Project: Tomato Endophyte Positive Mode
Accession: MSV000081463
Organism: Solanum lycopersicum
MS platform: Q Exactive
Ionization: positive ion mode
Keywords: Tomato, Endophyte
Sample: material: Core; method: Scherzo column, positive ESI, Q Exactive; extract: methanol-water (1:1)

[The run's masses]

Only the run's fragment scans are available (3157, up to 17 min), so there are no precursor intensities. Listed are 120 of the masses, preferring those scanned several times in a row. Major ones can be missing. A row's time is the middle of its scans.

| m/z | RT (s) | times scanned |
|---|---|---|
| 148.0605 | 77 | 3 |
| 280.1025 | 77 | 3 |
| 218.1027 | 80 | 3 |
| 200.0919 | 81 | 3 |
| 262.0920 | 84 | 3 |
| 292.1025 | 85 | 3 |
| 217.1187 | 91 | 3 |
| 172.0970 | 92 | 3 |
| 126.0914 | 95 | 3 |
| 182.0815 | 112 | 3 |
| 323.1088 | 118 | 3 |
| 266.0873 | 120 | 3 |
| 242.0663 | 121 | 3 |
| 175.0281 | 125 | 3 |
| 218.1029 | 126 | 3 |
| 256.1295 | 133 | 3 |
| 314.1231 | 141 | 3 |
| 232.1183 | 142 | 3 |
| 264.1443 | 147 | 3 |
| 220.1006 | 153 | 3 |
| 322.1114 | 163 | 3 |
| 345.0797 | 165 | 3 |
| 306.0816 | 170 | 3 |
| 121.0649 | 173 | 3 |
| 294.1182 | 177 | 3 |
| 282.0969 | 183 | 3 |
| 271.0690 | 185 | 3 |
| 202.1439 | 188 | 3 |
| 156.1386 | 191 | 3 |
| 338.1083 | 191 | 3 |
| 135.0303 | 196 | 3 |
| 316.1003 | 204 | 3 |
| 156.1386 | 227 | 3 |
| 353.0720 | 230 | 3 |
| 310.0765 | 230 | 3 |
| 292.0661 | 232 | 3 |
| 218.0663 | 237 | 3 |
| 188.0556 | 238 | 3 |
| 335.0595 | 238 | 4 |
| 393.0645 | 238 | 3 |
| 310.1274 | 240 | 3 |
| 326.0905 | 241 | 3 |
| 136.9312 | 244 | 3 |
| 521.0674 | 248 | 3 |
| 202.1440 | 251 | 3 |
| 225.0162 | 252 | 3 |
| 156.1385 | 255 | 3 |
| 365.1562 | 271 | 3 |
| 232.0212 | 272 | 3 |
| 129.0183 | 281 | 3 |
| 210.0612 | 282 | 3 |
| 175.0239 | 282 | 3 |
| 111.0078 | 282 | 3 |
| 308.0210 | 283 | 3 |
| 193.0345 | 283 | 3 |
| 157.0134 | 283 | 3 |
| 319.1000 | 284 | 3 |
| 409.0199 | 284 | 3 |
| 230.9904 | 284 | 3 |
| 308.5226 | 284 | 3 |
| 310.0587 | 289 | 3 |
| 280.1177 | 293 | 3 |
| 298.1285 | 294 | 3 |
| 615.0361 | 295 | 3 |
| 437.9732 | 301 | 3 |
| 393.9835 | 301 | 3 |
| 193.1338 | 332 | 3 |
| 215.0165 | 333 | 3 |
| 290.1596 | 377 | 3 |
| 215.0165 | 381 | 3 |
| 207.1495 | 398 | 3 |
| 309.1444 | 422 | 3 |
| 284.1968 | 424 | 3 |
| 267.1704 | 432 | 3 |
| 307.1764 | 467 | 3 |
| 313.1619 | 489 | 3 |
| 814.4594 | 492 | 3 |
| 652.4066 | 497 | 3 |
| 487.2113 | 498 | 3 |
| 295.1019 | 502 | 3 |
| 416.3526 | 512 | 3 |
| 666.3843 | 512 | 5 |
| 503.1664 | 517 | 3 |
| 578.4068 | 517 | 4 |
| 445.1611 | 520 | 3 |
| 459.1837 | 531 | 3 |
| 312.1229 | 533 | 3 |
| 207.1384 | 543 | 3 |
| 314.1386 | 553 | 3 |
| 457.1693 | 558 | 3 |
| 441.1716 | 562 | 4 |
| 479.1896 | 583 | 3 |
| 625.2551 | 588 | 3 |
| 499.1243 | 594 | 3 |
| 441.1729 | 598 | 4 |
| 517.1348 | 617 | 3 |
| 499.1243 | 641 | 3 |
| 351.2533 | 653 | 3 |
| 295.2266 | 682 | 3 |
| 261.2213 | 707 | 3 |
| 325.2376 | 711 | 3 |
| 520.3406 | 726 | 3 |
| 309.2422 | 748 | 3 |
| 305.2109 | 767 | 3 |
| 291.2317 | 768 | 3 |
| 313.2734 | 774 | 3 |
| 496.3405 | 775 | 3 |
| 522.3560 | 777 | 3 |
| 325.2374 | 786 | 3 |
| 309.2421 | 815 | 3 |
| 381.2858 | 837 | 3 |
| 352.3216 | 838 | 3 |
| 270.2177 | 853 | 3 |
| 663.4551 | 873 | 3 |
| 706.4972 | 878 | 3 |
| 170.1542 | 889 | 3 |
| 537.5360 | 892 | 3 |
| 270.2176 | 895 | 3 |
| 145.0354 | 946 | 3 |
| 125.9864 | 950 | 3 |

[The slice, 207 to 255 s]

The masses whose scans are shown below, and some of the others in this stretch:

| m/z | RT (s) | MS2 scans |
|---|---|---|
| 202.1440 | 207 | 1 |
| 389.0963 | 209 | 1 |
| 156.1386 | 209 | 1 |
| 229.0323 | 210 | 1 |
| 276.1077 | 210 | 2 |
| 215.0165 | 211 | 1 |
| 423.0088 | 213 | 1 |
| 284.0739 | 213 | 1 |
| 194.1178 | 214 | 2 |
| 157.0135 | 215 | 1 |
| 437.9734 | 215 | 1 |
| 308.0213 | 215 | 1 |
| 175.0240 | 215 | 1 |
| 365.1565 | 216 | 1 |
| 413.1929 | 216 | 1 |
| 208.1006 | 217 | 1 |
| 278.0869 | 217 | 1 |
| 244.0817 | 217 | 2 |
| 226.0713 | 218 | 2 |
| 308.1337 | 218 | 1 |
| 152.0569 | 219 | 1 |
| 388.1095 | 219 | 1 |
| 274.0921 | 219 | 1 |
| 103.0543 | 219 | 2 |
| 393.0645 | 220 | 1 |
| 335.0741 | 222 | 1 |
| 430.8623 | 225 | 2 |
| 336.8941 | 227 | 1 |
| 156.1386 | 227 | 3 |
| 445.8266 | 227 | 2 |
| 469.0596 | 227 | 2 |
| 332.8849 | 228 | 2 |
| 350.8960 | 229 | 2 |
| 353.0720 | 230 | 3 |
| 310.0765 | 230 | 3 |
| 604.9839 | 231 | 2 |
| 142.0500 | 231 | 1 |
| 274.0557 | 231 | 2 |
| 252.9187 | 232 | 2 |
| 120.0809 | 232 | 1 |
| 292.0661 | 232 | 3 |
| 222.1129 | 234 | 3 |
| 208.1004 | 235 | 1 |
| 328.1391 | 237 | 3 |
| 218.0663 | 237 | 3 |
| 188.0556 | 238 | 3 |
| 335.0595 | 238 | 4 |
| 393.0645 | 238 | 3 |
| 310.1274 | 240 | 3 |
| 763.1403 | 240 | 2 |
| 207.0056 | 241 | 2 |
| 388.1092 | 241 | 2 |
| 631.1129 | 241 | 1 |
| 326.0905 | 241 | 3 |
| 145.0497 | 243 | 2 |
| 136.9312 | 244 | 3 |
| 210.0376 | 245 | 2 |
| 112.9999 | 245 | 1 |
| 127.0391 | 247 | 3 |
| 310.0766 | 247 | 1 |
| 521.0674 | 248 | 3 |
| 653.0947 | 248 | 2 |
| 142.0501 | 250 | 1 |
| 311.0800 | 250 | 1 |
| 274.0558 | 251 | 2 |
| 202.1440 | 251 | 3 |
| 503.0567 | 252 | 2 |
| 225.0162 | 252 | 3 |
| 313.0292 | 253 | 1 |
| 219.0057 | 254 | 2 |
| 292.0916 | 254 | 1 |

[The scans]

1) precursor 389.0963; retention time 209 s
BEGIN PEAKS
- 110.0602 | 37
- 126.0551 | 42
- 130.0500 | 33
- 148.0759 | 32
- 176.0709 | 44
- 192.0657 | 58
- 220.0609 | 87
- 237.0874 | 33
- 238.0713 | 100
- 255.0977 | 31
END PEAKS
C11H22N2O11P+; most likely C11H21N2O11P as [M+H]+. No structure assigned.
Annotated peaks:
110.0602 C6H8NO+
126.0551 C6H8NO2+
130.0500 C5H8NO3+
148.0759 C9H10NO+
176.0709 C10H10NO2+
192.0657 C10H10NO3+
Candidates for C11H21N2O11P [M+H]+, with the chance of each:
NC(=O)CCC(NCC(=O)C(O)C(O)C(O)COP(=O)(O)O)C(=O)O (in silico), p=0.11
NC(=O)CCC(N)C(=O)OCC(=O)C(O)C(O)C(O)COP(=O)(O)O, p=0.04
other, p=0.85

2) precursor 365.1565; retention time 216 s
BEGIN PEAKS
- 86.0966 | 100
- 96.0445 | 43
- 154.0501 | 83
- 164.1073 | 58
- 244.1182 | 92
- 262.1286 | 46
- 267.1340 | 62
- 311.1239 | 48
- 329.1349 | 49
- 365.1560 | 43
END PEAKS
C14H25N2O9+; most likely C14H24N2O9 as [M+H]+. No structure assigned. Likely class: Carboxylic acids and derivatives.
Annotated peaks:
86.0966 C5H12N+
96.0445 C5H6NO+
154.0501 C7H8NO3+
164.1073 C10H14NO+
244.1182 C11H18NO5+
262.1286 C11H20NO6+
267.1340 C13H19N2O4+
311.1239 C14H19N2O6+
329.1349 C14H21N2O7+
365.1560 C14H25N2O9+ precursor
Candidates for C14H24N2O9 [M+H]+, with the chance of each:
CC(C)CC(NC(=O)C1OC(O)C(O)C(O)C1O)C(=O)NCC(=O)O (in silico), p=0.15
other, p=0.85

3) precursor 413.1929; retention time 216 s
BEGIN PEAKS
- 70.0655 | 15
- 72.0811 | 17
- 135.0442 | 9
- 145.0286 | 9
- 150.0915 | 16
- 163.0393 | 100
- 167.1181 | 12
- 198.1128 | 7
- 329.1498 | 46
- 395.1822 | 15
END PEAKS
C19H29N2O8+; most likely C19H28N2O8 as [M+H]+. No structure assigned.
Annotated peaks:
70.0655 C4H8N+
72.0811 C4H10N+
135.0442 C8H7O2+
145.0286 C9H5O2+
150.0915 C9H12NO+
163.0393 C9H7O3+
167.1181 C9H15N2O+
198.1128 C10H16NO3+
329.1498 C18H21N2O4+
395.1822 C19H27N2O7+
Candidates for C19H28N2O8 [M+H]+, with the chance of each:
O=C(C=Cc1ccc(O)c(O)c1)NCCCCNCC(=O)C(O)C(O)C(O)CO (in silico), p=0.17
other, p=0.83

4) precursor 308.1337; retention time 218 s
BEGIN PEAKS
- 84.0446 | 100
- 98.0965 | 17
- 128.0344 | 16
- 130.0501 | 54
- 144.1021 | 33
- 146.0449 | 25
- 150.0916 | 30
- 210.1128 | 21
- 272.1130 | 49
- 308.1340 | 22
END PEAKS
Best ion formula, uncertain: C12H22NO8+.
Annotated peaks:
84.0446 C4H6NO+
98.0965 C6H12N+
128.0344 C5H6NO3+
130.0501 C5H8NO3+
144.1021 C7H14NO2+
146.0449 C5H8NO4+
150.0916 C9H12NO+
210.1128 C11H16NO3+
272.1130 C12H18NO6+
308.1340 C12H22NO8+ precursor

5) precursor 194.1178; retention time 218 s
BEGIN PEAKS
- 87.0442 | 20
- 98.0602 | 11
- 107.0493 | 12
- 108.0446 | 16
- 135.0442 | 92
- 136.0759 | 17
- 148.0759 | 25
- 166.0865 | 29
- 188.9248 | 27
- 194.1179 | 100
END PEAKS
C11H16NO2+; most likely C11H15NO2 as [M+H]+. No structure assigned.
Annotated peaks:
87.0442 C4H7O2+
98.0602 C5H8NO+
107.0493 C7H7O+
108.0446 C6H6NO+
135.0442 C8H7O2+
136.0759 C8H10NO+
148.0759 C9H10NO+
166.0865 C9H12NO2+
194.1179 C11H16NO2+ precursor
Candidates, with the chance of each:
isoproterenol, CC(C)NCC(O)c1ccc(O)c(O)c1 as [M+H-H2O]+, p=0.05
2-phenyl-2-(propylamino)acetic acid, CCCNC(C(=O)O)c1ccccc1 as [M+H]+, p=0.05
2-phenyl-2-(propan-2-ylamino)acetic acid, CC(C)NC(C(=O)O)c1ccccc1 as [M+H]+, p=0.03
other, p=0.87

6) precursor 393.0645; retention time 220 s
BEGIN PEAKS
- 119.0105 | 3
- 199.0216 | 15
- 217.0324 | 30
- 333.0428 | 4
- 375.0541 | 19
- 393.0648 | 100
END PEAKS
Likely Digalacturonate, O=C(O)C1OC(OC2C(C(=O)O)OC(O)C(O)C2O)C(O)C(O)C1O or a close isomer (C12H18O13, [M+Na]+).
Annotated peaks:
119.0105 C5H4NaO2+
199.0216 C6H8NaO6+
217.0324 C6H10NaO7+
333.0428 C10H14NaO11+
375.0541 C12H16NaO12+
393.0648 C12H18NaO13+ precursor

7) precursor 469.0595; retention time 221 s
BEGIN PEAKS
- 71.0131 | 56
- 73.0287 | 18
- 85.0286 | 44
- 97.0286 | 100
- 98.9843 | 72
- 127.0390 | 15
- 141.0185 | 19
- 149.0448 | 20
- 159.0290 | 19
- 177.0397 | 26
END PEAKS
Fragments with one fitting formula: 149.0448 C5H9O5+, 141.0185 C6H5O4+, 127.0390 C6H7O3+, 97.0286 C5H5O2+, 85.0286 C4H5O2+, 73.0287 C3H5O2+, 71.0131 C3H3O2+. Candidate ion formulas, none certain: C12H22O17P+, score 0.34; C17H18NaO14+, score 0.14.

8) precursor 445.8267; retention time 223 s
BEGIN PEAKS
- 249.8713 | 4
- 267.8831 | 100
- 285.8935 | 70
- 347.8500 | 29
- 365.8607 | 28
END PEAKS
Likely inorganic or metal-containing ion.

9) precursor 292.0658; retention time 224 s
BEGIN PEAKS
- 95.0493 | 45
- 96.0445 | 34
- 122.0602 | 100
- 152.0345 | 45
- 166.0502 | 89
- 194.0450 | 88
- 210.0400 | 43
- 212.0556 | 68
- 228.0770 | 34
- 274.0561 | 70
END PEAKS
Losses from the precursor: H2O to 274.0561. Candidate ion formulas, none certain: C10H14NO9+, score 0.89. Under C10H14NO9+: peaks explained: 274.0561 C10H12NO8+, 212.0556 C9H10NO5+, 210.0400 C9H8NO5+, 194.0450 C9H8NO4+, 166.0502 C8H8NO3+, 152.0345 C7H6NO3+, 122.0602 C7H8NO+, 96.0445 C5H6NO+, 95.0493 C6H7O+.

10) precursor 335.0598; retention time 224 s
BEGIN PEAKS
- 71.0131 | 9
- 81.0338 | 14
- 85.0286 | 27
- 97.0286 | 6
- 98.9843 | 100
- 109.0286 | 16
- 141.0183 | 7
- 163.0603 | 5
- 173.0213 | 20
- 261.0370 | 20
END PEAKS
Best ion formula, uncertain: C12H15O11+. Another ion of the same compound would help confirm this. Some main peaks are unassigned, so the spectrum may be mixed.

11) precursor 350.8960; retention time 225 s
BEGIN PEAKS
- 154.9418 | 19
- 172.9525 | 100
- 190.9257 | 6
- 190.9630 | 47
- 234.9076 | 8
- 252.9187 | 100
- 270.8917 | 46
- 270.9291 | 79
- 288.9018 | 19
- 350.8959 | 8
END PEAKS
Likely inorganic or metal-containing ion.

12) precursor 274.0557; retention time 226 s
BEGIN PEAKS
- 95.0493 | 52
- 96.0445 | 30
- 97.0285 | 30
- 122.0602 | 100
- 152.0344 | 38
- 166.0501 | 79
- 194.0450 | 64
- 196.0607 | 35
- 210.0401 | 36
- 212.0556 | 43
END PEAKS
Best ion formula, uncertain: C10H12NO8+.
Annotated peaks:
95.0493 C6H7O+
96.0445 C5H6NO+
97.0285 C5H5O2+
122.0602 C7H8NO+
152.0344 C7H6NO3+
166.0501 C8H8NO3+
194.0450 C9H8NO4+
196.0607 C9H10NO4+
210.0401 C9H8NO5+
212.0556 C9H10NO5+

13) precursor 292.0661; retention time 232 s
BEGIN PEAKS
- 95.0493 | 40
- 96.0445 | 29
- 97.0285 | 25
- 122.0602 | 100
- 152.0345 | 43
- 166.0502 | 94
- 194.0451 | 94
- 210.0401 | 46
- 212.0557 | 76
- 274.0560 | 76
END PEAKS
Level 4: C10H14NO9+.
Annotated peaks:
95.0493 C6H7O+
96.0445 C5H6NO+
97.0285 C5H5O2+
122.0602 C7H8NO+
152.0345 C7H6NO3+
166.0502 C8H8NO3+
194.0451 C9H8NO4+
210.0401 C9H8NO5+
212.0557 C9H10NO5+
274.0560 C10H12NO8+

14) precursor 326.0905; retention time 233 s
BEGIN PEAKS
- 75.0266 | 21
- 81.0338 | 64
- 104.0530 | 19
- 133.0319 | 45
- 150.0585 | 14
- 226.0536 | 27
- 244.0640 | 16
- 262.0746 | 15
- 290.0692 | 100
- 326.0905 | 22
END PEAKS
C11H20NO8S+; most likely C11H19NO8S as [M+H]+. No structure assigned. Likely class: Carboxylic acids and derivatives.
Annotated peaks:
75.0266 C3H7S+
81.0338 C5H5O+
104.0530 C4H10NS+
133.0319 C5H9O2S+
150.0585 C5H12NO2S+
226.0536 C10H12NO3S+
244.0640 C10H14NO4S+
262.0746 C10H16NO5S+
290.0692 C11H16NO6S+
326.0905 C11H20NO8S+ precursor
Candidates for C11H19NO8S [M+H]+, with the chance of each:
CSCCC(NC(=O)C1OC(O)C(O)C(O)C1O)C(=O)O (in silico), p=0.17
other, p=0.83

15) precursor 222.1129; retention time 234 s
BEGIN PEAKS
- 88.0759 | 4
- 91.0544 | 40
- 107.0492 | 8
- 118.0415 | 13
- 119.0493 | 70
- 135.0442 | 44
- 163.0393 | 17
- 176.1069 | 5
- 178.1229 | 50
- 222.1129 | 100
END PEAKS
The ion is C12H16NO3+.
Annotated peaks:
88.0759 C4H10NO+
91.0544 C7H7+
107.0492 C7H7O+
118.0415 C8H6O+•
119.0493 C8H7O+
135.0442 C8H7O2+
163.0393 C9H7O3+
176.1069 C11H14NO+
178.1229 C11H16NO+
222.1129 C12H16NO3+ precursor

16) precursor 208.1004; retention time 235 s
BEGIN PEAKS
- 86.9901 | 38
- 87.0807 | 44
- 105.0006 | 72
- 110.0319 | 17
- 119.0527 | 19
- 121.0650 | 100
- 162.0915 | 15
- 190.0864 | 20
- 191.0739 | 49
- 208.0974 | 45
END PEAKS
The ion is C8H18NO3S+. Likely class: Carboxylic acids and derivatives.
Annotated peaks:
86.9901 C3H3OS+
87.0807 C5H11O+
105.0006 C3H5O2S+
119.0527 C5H11OS+
121.0650 C8H9O+
191.0739 C8H15O3S+

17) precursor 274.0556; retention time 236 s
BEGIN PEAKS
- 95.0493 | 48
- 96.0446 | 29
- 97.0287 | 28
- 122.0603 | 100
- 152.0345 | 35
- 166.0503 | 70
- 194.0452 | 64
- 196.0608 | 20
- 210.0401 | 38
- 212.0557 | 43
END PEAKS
Best ion formula, uncertain: C10H12NO8+.
Annotated peaks:
95.0493 C6H7O+
96.0446 C5H6NO+
97.0287 C5H5O2+
122.0603 C7H8NO+
152.0345 C7H6NO3+
166.0503 C8H8NO3+
194.0452 C9H8NO4+
196.0608 C9H10NO4+
210.0401 C9H8NO5+
212.0557 C9H10NO5+

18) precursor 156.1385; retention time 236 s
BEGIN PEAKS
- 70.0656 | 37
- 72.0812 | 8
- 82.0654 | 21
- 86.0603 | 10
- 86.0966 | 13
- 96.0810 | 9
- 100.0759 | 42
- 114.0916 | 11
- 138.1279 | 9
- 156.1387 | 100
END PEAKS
The ion is C9H18NO+.
Annotated peaks:
70.0656 C4H8N+
72.0812 C4H10N+
82.0654 C5H8N+
86.0603 C4H8NO+
86.0966 C5H12N+
96.0810 C6H10N+
100.0759 C5H10NO+
114.0916 C6H12NO+
138.1279 C9H16N+
156.1387 C9H18NO+ precursor

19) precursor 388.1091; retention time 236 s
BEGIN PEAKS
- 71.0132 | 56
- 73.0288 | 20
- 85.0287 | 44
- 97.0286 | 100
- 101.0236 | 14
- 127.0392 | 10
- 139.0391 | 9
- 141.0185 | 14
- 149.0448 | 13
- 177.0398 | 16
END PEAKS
The ion is C12H22NO13+.
Annotated peaks:
71.0132 C3H3O2+
73.0288 C3H5O2+
85.0287 C4H5O2+
97.0286 C5H5O2+
101.0236 C4H5O3+
127.0392 C6H7O3+
139.0391 C7H7O3+
141.0185 C6H5O4+
149.0448 C5H9O5+
177.0398 C6H9O6+

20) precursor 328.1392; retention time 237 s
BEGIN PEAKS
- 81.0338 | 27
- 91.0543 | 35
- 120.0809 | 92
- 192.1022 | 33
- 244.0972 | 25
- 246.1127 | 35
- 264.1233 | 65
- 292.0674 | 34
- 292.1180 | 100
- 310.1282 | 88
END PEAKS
C15H22NO7+; most likely C15H21NO7 as [M+H]+. No structure assigned. Likely class: Carboxylic acids and derivatives.
Annotated peaks:
81.0338 C5H5O+
91.0543 C7H7+
120.0809 C8H10N+
192.1022 C11H14NO2+
244.0972 C14H14NO3+
246.1127 C14H16NO3+
264.1233 C14H18NO4+
292.1180 C15H18NO5+
310.1282 C15H20NO6+
Candidates for C15H21NO7 [M+H]+, with the chance of each:
O=CC(NC(Cc1ccccc1)C(=O)O)C(O)C(O)C(O)CO, p=0.49
NC(Cc1ccccc1)C(=O)OC(C=O)C(O)C(O)C(O)CO, p=0.03
other, p=0.48

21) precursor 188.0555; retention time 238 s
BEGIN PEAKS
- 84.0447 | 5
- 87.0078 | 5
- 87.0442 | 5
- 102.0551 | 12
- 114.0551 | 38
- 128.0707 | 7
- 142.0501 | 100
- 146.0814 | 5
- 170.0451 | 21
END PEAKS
The ion is C7H10NO5+. Likely class: Carboxylic acids and derivatives.
Annotated peaks:
84.0447 C4H6NO+
87.0078 C3H3O3+
87.0442 C4H7O2+
102.0551 C4H8NO2+
114.0551 C5H8NO2+
142.0501 C6H8NO3+
170.0451 C7H8NO4+
Candidates for C7H9NO5 [M+H]+, with the chance of each:
Macpca, O=C(O)CC(=O)NC1(C(=O)O)CC1, p=0.22
other, p=0.78

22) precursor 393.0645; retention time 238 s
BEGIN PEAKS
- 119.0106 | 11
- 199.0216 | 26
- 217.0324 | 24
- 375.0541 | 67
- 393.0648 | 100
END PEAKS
The ion is C12H18NaO13+.
Annotated peaks:
119.0106 C5H4NaO2+
199.0216 C6H8NaO6+
217.0324 C6H10NaO7+
375.0541 C12H16NaO12+
393.0648 C12H18NaO13+ precursor

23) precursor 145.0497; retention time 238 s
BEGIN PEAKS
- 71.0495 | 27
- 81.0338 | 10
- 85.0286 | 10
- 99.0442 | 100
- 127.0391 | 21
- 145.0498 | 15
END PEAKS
The ion is C6H9O4+.
Annotated peaks:
71.0495 C4H7O+
81.0338 C5H5O+
85.0286 C4H5O2+
99.0442 C5H7O2+
127.0391 C6H7O3+
145.0498 C6H9O4+ precursor

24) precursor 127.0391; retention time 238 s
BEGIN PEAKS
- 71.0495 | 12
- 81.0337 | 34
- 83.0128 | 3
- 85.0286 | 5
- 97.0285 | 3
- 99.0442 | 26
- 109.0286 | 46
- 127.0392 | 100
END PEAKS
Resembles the [M+H]+ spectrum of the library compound (Cc1cc(O)c(C)o1, m/z 113.0597); the precursor differs by +O -H2. 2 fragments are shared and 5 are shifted. So [M+H]+ of C6H6O3. Reads as CH2 oxidized to a carbonyl. The link is tentative.
Annotated peaks:
71.0495 C4H7O+
81.0337 C5H5O+
83.0128 C4H3O2+
85.0286 C4H5O2+
99.0442 C5H7O2+
109.0286 C6H5O2+
127.0392 C6H7O3+ precursor

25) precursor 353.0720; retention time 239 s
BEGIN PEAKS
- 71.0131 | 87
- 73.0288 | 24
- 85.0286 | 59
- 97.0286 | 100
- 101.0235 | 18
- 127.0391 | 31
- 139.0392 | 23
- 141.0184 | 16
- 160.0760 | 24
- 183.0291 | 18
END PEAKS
The ion is C12H17O12+.
Annotated peaks:
71.0131 C3H3O2+
73.0288 C3H5O2+
85.0286 C4H5O2+
97.0286 C5H5O2+
101.0235 C4H5O3+
127.0391 C6H7O3+
139.0392 C7H7O3+
141.0184 C6H5O4+
183.0291 C8H7O5+

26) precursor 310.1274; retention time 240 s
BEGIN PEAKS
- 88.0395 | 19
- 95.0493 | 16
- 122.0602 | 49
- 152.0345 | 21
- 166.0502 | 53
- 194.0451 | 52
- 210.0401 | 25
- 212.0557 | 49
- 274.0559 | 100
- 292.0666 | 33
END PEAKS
Best ion formula, uncertain: C15H20NO6+.
Annotated peaks:
88.0395 C3H6NO2+
95.0493 C6H7O+
122.0602 C7H8NO+
152.0345 C7H6NO3+
166.0502 C8H8NO3+
194.0451 C9H8NO4+
210.0401 C9H8NO5+
212.0557 C9H10NO5+

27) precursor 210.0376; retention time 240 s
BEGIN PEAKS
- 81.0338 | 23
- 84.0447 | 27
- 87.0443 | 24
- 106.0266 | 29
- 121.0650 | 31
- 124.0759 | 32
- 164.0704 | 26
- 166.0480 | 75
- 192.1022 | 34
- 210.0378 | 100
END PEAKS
C7H9NNaO5+; most likely C7H9NO5 as [M+Na]+. No structure assigned.

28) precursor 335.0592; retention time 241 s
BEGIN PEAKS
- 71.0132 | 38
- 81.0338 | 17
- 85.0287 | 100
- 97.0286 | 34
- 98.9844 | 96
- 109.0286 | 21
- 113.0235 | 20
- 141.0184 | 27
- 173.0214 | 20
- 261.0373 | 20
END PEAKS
Best ion formula, uncertain: C12H15O11+.
Annotated peaks:
71.0132 C3H3O2+
81.0338 C5H5O+
85.0287 C4H5O2+
97.0286 C5H5O2+
109.0286 C6H5O2+
113.0235 C5H5O3+
141.0184 C6H5O4+

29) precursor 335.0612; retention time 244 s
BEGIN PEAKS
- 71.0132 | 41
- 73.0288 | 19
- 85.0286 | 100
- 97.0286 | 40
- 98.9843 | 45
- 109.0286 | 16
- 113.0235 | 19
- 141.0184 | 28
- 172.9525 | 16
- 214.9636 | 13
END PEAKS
Best ion formula, uncertain: C12H15O11+.
Annotated peaks:
71.0132 C3H3O2+
73.0288 C3H5O2+
85.0286 C4H5O2+
97.0286 C5H5O2+
109.0286 C6H5O2+
113.0235 C5H5O3+
141.0184 C6H5O4+

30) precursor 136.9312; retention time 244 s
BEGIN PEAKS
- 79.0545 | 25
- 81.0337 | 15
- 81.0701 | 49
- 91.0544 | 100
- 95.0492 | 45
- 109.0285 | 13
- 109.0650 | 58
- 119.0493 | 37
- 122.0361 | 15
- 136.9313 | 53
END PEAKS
No confident match or formula.

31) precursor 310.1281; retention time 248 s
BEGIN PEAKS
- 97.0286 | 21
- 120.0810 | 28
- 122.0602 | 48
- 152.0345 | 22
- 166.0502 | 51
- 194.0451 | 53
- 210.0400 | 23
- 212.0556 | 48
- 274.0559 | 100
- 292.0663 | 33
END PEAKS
Best ion formula, uncertain: C15H20NO6+.
Annotated peaks:
97.0286 C5H5O2+
120.0810 C8H10N+
122.0602 C7H8NO+
152.0345 C7H6NO3+
166.0502 C8H8NO3+
194.0451 C9H8NO4+
210.0400 C9H8NO5+
212.0556 C9H10NO5+

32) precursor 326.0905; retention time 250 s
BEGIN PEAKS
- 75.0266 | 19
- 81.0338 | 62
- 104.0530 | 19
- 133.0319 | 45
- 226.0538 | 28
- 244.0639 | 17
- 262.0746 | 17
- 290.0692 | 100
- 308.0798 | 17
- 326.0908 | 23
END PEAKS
C11H20NO8S+; most likely C11H19NO8S as [M+H]+. No structure assigned. Likely class: Carboxylic acids and derivatives.
Annotated peaks:
75.0266 C3H7S+
81.0338 C5H5O+
104.0530 C4H10NS+
133.0319 C5H9O2S+
226.0538 C10H12NO3S+
244.0639 C10H14NO4S+
262.0746 C10H16NO5S+
290.0692 C11H16NO6S+
308.0798 C11H18NO7S+
326.0908 C11H20NO8S+ precursor
Candidates for C11H19NO8S [M+H]+, with the chance of each:
CSCCC(NC(=O)C1OC(O)C(O)C(O)C1O)C(=O)O (in silico), p=0.17
other, p=0.83

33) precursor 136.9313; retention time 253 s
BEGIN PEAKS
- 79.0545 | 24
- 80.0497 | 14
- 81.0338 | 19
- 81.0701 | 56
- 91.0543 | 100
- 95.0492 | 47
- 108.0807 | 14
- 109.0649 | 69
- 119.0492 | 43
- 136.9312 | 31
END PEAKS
Not annotated.

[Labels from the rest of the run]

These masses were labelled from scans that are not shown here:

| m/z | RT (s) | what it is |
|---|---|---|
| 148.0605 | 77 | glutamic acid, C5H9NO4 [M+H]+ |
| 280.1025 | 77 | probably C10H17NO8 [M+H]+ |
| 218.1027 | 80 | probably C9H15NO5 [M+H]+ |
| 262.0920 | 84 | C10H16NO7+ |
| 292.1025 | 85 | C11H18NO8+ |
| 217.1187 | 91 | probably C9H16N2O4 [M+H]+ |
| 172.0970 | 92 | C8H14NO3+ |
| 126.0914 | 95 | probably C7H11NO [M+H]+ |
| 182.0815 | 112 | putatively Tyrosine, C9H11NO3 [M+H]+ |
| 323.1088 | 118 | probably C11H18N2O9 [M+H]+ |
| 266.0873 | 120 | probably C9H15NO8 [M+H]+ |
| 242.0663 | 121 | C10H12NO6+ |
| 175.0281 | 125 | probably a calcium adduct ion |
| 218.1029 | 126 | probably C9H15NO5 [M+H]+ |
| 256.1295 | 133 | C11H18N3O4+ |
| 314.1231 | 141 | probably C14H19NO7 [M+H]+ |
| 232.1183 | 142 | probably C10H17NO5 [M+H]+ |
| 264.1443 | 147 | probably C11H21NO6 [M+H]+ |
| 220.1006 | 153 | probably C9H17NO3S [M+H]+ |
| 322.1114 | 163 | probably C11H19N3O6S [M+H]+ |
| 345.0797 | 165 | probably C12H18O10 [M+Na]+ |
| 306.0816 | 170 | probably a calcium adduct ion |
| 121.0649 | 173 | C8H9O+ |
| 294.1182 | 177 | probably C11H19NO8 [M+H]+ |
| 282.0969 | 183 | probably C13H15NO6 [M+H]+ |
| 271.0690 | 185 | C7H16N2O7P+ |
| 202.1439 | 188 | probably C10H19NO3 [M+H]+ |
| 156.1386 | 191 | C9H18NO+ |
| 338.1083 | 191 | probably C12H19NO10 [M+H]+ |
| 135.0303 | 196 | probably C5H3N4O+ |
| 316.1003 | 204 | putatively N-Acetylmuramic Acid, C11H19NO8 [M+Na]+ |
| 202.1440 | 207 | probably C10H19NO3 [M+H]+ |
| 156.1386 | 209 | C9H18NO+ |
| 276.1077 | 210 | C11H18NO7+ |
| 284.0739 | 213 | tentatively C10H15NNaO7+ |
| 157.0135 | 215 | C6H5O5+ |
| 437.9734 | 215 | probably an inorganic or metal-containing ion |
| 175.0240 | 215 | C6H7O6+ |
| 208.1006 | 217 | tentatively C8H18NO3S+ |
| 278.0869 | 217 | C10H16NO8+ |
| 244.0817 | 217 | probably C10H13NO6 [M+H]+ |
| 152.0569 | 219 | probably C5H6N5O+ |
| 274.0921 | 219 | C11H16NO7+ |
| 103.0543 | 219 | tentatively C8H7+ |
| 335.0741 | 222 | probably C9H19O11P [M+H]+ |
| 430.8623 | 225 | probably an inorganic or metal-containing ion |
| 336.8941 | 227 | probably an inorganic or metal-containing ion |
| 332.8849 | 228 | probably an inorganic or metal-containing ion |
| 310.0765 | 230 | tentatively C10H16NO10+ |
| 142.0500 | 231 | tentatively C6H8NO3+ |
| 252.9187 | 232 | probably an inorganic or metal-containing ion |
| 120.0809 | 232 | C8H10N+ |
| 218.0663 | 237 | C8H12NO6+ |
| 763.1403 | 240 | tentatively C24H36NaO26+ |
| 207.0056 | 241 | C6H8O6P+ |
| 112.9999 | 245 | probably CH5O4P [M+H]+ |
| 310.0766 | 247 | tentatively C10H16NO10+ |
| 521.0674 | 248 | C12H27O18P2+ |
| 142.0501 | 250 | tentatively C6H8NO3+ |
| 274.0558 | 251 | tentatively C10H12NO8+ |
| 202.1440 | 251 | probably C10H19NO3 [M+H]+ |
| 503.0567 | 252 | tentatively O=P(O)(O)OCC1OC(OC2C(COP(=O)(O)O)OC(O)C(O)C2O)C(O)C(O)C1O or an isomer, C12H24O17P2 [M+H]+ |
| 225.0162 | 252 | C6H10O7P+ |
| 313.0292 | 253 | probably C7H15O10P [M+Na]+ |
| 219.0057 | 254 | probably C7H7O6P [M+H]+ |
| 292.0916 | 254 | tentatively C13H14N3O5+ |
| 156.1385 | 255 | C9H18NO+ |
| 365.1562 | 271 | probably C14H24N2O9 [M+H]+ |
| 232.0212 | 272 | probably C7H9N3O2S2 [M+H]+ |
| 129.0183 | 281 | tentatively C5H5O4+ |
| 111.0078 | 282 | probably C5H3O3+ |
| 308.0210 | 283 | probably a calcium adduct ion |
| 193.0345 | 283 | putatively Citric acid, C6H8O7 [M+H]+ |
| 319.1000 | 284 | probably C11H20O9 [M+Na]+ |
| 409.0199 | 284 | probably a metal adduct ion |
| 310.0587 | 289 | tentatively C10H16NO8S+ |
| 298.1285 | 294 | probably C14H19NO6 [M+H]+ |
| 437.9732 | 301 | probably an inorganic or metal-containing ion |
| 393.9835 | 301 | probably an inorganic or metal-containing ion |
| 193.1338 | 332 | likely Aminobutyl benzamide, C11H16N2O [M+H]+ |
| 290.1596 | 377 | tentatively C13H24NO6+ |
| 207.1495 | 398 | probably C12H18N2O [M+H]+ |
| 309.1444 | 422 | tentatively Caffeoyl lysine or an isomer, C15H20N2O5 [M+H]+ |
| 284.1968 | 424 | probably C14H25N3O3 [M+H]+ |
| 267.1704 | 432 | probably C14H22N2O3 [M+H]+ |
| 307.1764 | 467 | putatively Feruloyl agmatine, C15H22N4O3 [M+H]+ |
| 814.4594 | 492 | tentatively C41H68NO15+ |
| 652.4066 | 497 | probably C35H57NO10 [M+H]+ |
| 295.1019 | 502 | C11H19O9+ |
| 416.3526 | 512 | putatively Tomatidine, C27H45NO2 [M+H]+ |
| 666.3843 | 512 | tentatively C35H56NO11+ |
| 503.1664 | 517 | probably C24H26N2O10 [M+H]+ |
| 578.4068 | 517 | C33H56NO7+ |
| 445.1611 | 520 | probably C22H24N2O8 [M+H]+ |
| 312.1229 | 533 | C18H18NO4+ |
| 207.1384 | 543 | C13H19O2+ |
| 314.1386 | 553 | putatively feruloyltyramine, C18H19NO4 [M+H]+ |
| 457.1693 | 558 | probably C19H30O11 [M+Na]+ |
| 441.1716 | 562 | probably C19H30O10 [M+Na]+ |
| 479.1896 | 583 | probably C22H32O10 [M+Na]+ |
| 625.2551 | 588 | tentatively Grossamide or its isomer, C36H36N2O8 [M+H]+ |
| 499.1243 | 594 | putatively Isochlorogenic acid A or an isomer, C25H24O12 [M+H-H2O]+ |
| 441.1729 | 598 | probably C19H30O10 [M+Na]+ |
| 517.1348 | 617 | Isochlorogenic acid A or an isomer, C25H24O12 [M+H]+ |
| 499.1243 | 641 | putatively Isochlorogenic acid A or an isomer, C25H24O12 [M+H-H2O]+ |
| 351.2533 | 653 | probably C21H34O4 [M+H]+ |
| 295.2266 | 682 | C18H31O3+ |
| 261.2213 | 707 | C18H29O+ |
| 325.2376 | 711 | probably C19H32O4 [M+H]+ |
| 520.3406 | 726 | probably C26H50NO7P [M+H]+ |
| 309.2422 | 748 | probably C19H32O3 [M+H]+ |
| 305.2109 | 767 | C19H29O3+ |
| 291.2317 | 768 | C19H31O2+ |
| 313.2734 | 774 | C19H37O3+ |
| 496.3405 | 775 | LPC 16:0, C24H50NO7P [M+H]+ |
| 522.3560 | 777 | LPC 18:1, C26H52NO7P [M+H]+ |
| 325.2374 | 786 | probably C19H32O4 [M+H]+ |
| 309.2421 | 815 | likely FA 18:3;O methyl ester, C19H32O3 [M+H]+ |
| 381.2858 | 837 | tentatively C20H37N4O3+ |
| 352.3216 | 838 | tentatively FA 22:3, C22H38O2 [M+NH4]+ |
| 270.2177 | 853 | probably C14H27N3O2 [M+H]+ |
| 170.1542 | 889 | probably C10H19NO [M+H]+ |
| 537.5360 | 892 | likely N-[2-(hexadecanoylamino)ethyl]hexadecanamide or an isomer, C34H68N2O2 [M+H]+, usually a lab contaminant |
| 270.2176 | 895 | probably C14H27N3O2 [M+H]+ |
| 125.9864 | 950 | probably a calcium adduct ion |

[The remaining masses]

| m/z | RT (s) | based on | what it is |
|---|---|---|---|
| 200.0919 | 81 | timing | probably [M+H-H2O]+ of the molecule that gives 218.1027 (C9H15NO5) |
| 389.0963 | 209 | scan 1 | probably C11H21N2O11P [M+H]+ |
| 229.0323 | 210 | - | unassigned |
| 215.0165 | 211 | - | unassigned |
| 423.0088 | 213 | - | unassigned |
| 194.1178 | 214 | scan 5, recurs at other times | probably C11H15NO2 [M+H]+ (perhaps background, or a peak's tail) |
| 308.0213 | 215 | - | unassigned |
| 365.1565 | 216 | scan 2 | probably C14H24N2O9 [M+H]+ |
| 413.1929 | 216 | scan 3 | probably C19H28N2O8 [M+H]+ |
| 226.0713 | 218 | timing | probably [M+H-H2O]+ of the molecule that gives 244.0817 (C10H13NO6) |
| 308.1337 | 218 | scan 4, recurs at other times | tentatively C12H22NO8+ (perhaps background, or a peak's tail) |
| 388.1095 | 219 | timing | probably [M+NH4]+ of the molecule that gives 393.0645 (likely Digalacturonate or an isomer) |
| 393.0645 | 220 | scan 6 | likely Digalacturonate or an isomer, C12H18O13 [M+Na]+ |
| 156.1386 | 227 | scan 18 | C9H18NO+ |
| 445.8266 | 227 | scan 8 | probably an inorganic or metal-containing ion |
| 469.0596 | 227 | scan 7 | unassigned |
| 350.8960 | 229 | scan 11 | probably an inorganic or metal-containing ion |
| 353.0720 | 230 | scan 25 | C12H17O12+ |
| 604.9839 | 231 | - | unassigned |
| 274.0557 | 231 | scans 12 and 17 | tentatively C10H12NO8+ |
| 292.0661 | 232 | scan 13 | C10H14NO9+ |
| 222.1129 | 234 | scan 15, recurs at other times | C12H16NO3+ (perhaps background, or a peak's tail) |
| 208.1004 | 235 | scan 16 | C8H18NO3S+ |
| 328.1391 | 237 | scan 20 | probably C15H21NO7 [M+H]+ |
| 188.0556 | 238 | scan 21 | C7H10NO5+ |
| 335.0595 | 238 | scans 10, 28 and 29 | tentatively C12H15O11+ (the spectrum may be mixed) |
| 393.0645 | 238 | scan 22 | C12H18NaO13+ |
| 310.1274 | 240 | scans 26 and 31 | tentatively C15H20NO6+ |
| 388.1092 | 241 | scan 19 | C12H22NO13+ |
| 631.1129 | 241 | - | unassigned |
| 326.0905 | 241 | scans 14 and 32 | probably C11H19NO8S [M+H]+ |
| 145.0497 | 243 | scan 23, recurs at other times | C6H9O4+ (perhaps background, or a peak's tail) |
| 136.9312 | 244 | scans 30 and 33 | unassigned |
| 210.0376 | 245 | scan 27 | probably C7H9NO5 [M+Na]+ |
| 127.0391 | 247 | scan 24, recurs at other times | probably C6H6O3 [M+H]+ (perhaps background, or a peak's tail) |
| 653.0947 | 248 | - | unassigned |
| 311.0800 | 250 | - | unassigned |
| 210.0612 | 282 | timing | probably [M+NH4]+ of the molecule that gives 193.0345 (putatively Citric acid) |
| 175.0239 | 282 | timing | probably [M+H-H2O]+ of the molecule that gives 193.0345 (putatively Citric acid) |
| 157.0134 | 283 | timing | probably [M+H-2H2O]+ of the molecule that gives 193.0345 (putatively Citric acid) |
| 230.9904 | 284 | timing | probably [M+K]+ of the molecule that gives 193.0345 (putatively Citric acid) |
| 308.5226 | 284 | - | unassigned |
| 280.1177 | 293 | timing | probably [M+H-H2O]+ of the molecule that gives 298.1285 (C14H19NO6) |
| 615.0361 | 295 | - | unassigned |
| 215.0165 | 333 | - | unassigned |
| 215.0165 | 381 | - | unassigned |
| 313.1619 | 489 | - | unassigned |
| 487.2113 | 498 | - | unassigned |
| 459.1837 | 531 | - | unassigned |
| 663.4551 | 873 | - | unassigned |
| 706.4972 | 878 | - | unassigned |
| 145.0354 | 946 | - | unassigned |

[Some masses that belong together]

- At 80 s, 2 masses probably come from one molecule, C9H15NO5: 218.1027 [M+H]+ and 200.0919 [M+H-H2O]+.
- At 217 s, 2 masses probably come from one molecule, C10H13NO6: 244.0817 [M+H]+ and 226.0713 [M+H-H2O]+.
- At 220 s, 2 masses probably come from one molecule, likely Digalacturonate or an isomer (C12H18O13): 393.0645 [M+Na]+ and 388.1095 [M+NH4]+.
- At 283 s, 5 masses probably come from one molecule, putatively Citric acid (C6H8O7): 193.0345 [M+H]+, 210.0612 [M+NH4]+, 230.9904 [M+K]+, 175.0239 [M+H-H2O]+ and 157.0134 [M+H-2H2O]+.
- At 294 s, 2 masses probably come from one molecule, C14H19NO6: 298.1285 [M+H]+ and 280.1177 [M+H-H2O]+.